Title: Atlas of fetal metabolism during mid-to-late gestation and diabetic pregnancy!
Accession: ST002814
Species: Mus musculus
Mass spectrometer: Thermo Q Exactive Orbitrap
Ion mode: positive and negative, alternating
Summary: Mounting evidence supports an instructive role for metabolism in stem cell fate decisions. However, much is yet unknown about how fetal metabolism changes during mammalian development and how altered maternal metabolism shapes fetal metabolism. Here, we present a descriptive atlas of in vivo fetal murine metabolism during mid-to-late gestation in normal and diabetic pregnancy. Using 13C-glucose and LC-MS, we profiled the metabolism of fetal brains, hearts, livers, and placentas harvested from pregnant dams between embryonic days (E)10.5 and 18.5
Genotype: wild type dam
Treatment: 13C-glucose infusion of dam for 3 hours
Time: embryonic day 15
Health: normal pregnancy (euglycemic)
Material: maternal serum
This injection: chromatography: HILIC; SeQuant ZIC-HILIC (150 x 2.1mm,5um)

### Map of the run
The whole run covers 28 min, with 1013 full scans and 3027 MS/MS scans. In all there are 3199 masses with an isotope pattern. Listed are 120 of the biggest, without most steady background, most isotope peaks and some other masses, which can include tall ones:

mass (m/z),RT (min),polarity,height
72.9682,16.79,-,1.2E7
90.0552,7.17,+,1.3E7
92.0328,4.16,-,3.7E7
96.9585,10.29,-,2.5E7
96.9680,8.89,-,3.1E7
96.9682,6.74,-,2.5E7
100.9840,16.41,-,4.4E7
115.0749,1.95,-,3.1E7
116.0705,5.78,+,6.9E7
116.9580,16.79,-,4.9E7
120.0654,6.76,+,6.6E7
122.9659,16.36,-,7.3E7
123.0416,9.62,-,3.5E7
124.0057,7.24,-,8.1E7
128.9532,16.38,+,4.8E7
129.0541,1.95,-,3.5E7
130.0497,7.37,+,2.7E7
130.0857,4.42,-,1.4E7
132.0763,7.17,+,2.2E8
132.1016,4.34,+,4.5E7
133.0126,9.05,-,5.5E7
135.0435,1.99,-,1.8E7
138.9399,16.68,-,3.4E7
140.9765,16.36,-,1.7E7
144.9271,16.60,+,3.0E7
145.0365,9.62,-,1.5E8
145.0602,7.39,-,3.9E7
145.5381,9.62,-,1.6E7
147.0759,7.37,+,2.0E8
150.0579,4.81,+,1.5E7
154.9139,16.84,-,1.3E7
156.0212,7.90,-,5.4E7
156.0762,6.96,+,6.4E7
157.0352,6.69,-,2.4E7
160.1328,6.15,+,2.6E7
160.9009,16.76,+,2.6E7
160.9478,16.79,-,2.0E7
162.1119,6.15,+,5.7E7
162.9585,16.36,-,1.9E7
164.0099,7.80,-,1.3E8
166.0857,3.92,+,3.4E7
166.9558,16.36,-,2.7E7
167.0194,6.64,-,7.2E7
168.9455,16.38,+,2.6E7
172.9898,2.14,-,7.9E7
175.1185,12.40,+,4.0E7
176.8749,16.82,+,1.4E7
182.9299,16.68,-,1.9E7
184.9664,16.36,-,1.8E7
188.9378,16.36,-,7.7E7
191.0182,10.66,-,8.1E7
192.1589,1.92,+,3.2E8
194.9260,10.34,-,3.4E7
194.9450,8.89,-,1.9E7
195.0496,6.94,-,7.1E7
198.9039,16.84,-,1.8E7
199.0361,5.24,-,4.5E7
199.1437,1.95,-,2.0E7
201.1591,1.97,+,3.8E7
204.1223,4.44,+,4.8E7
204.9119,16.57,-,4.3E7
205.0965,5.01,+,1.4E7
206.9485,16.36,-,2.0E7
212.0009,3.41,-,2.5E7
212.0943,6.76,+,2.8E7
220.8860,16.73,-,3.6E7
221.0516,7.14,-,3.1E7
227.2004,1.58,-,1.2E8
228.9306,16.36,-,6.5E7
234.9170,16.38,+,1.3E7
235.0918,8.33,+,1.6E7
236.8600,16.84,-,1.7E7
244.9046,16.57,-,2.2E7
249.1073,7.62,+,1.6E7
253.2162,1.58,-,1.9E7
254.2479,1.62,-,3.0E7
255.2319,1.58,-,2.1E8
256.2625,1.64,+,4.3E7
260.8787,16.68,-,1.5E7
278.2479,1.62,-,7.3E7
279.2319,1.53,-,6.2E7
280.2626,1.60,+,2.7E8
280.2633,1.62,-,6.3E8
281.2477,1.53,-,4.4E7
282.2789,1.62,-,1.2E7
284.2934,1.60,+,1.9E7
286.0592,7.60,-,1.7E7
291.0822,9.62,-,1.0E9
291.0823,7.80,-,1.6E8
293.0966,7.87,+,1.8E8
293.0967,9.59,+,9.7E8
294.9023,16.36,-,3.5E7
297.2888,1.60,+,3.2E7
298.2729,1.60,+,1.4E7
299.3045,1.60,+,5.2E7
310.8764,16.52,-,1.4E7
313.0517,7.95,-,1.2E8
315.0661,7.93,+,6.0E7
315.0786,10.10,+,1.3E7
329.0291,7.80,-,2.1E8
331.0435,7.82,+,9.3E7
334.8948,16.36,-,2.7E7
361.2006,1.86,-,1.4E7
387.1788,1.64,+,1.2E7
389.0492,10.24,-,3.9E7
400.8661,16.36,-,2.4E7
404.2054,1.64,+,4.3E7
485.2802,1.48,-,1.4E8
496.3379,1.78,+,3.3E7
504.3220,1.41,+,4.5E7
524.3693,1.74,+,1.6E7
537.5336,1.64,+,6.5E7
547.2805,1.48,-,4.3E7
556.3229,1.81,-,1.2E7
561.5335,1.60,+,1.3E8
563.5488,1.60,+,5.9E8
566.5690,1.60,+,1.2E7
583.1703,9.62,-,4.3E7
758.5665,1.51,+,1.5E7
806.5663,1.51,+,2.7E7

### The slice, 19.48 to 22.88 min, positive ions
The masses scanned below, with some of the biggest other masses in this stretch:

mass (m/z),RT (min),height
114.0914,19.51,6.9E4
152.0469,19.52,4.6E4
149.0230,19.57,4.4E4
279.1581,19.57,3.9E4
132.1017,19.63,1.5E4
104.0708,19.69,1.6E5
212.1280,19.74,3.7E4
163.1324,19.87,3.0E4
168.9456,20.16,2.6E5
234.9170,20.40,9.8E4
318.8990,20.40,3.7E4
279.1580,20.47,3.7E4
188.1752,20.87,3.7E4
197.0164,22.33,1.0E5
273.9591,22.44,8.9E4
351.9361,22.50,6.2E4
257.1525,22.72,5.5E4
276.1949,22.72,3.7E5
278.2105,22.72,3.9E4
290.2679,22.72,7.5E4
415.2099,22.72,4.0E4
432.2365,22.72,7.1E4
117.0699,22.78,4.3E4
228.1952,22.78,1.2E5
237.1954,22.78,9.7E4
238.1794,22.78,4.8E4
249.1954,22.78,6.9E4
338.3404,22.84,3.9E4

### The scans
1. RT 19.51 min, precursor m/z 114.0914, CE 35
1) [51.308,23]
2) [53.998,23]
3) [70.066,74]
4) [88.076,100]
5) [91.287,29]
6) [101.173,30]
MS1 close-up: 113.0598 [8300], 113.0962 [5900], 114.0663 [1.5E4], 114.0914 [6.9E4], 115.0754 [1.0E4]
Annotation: Likely formula C6H11NO ([M+H]+, ion C6H12NO+). Estimated probability 0.72.
Possible structures for C6H11NO [M+H]+ (probability):
2,4,5-trimethyl-2,5-dihydro-1,3-oxazole, CC1=NC(C)OC1C (16%)
something else (84%)
Peaks:
88.076 C4H10NO+ (C2H2 lost)
70.066 C4H8N+ (C2H4O lost)

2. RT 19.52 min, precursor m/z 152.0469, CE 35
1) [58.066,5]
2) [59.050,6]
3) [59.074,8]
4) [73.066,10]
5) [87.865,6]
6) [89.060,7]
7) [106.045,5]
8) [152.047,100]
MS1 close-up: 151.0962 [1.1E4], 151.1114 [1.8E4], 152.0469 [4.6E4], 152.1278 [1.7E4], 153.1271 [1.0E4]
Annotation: Ion formula probably C6H11KNO+. This ion alone may not settle the call. Estimated probability 0.89.
Peaks:
152.047 C6H11KNO+ (precursor)
73.066 C4H9O+ (C2H2KN lost)
59.050 C3H7O+ (C3H4KN lost)
58.066 C3H8N+ (C3H3KO lost)

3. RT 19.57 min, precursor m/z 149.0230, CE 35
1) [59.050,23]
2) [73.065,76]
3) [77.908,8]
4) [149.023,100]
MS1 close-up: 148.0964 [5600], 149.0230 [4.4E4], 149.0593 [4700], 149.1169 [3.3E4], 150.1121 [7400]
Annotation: The ion is C8H5O3+. A better scan would help confirm this. The spectrum may be mixed.

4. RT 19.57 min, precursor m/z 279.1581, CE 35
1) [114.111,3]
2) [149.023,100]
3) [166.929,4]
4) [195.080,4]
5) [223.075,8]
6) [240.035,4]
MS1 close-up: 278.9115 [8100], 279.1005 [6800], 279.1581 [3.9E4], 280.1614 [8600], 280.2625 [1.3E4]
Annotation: Likely formula C16H22O4 ([M+H]+, ion C16H23O4+). Estimated probability 0.70.
Peaks:
195.080 C14H11O+
149.023 C8H5O3+ (C8H18O lost)

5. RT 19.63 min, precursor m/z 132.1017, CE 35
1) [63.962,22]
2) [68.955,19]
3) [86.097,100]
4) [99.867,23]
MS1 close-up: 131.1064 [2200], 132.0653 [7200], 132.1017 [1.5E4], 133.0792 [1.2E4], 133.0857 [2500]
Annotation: Likely formula C6H13NO2 ([M+H]+, ion C6H14NO2+). Estimated probability 0.77.
Possible structures for C6H13NO2 [M+H]+ (probability):
Isoleucine, CCC(C)C(N)C(=O)O (29%)
Leucine, CC(C)CC(N)C(=O)O (6%)
something else (65%)
Peaks:
86.097 C5H12N+ (CH2O2 lost)

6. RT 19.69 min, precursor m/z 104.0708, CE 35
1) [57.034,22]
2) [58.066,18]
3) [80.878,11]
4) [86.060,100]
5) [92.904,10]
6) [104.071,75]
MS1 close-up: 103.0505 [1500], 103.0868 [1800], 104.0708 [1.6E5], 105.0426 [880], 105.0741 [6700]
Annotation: Tentatively 3-aminoisobutanoic acid, CC(CN)C(=O)O (C4H9NO2, [M+H]+). Estimated probability 0.62.
Possible structures for C4H9NO2 [M+H]+ (probability):
3-aminoisobutanoic acid, CC(CN)C(=O)O (62%)
something else (38%)
Peaks:
104.071 C4H10NO2+ (precursor)
86.060 C4H8NO+ (H2O lost)
58.066 C3H8N+ (CH2O2 lost)
57.034 C3H5O+ (CH5NO lost)

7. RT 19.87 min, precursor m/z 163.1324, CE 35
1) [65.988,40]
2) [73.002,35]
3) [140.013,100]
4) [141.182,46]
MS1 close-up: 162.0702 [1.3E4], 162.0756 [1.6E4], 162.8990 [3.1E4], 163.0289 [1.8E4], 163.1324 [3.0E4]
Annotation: Ion formula probably C8H19O3+. Much of the strong signal is not assigned to this ion. The spectrum may be mixed.

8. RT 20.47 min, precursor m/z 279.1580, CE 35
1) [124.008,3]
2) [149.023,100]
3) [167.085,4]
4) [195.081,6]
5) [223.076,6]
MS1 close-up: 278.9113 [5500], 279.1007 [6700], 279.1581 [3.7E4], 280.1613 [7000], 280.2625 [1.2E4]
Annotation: Likely formula C16H22O4 ([M+H]+, ion C16H23O4+). Estimated probability 0.72. Class: Benzene and substituted derivatives.
Peaks:
195.081 C14H11O+
149.023 C8H5O3+ (C8H18O lost)

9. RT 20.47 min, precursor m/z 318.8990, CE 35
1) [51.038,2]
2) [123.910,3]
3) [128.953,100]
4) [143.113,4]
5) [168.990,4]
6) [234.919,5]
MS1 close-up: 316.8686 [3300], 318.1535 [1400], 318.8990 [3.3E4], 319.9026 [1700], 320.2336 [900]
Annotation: Likely inorganic or metal-containing ion. Estimated probability 0.65.

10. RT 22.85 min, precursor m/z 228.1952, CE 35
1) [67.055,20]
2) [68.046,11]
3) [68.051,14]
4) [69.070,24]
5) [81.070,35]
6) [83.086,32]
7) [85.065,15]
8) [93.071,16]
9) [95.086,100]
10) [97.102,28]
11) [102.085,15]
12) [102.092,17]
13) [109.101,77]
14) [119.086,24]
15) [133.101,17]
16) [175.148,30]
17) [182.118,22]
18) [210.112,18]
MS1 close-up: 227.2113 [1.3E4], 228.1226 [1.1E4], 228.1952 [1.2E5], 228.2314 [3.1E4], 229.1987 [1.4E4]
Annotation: Likely formula C13H25NO2 ([M+H]+, ion C13H26NO2+). Estimated probability 0.82.
Peaks:
175.148 C13H19+ (2 H2O + NH3 lost)
133.101 C10H13+
119.086 C9H11+
109.101 C8H13+ (C5H13NO2 lost)
102.092 C5H12NO+ (C8H14O lost)
97.102 C7H13+ (C6H13NO2 lost)
95.086 C7H11+ (C6H15NO2 lost)
93.071 C7H9+
85.065 C5H9O+ (C8H17NO lost)
83.086 C6H11+ (C7H15NO2 lost)
81.070 C6H9+ (C7H17NO2 lost)
69.070 C5H9+ (C8H17NO2 lost)
67.055 C5H7+ (C8H19NO2 lost)

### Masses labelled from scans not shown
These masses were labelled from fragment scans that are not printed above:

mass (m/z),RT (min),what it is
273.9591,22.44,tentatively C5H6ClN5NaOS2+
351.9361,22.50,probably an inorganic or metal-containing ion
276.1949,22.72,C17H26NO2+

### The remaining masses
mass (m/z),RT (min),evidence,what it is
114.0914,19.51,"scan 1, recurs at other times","probably C6H11NO [M+H]+ (perhaps background, or a peak's tail)"
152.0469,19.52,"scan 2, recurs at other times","tentatively C6H11KNO+ (perhaps background, or a peak's tail)"
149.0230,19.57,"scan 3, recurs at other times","probably C8H5O3+ (the spectrum may be mixed) (perhaps background, or a peak's tail)"
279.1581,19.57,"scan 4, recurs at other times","probably C16H22O4 [M+H]+ (perhaps background, or a peak's tail)"
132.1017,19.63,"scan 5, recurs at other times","probably C6H13NO2 [M+H]+ (perhaps background, or a peak's tail)"
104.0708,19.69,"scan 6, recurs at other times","tentatively 3-aminoisobutanoic acid, C4H9NO2 [M+H]+ (perhaps background, or a peak's tail)"
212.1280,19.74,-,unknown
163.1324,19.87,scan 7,tentatively C8H19O3+ (the spectrum may be mixed)
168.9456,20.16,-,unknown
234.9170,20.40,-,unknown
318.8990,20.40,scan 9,probably an inorganic or metal-containing ion
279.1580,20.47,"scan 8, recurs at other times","probably C16H22O4 [M+H]+ (perhaps background, or a peak's tail)"
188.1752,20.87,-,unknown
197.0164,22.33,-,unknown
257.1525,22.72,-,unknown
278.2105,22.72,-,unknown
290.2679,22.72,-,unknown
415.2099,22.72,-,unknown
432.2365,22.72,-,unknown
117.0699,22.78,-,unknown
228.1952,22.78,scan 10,probably C13H25NO2 [M+H]+
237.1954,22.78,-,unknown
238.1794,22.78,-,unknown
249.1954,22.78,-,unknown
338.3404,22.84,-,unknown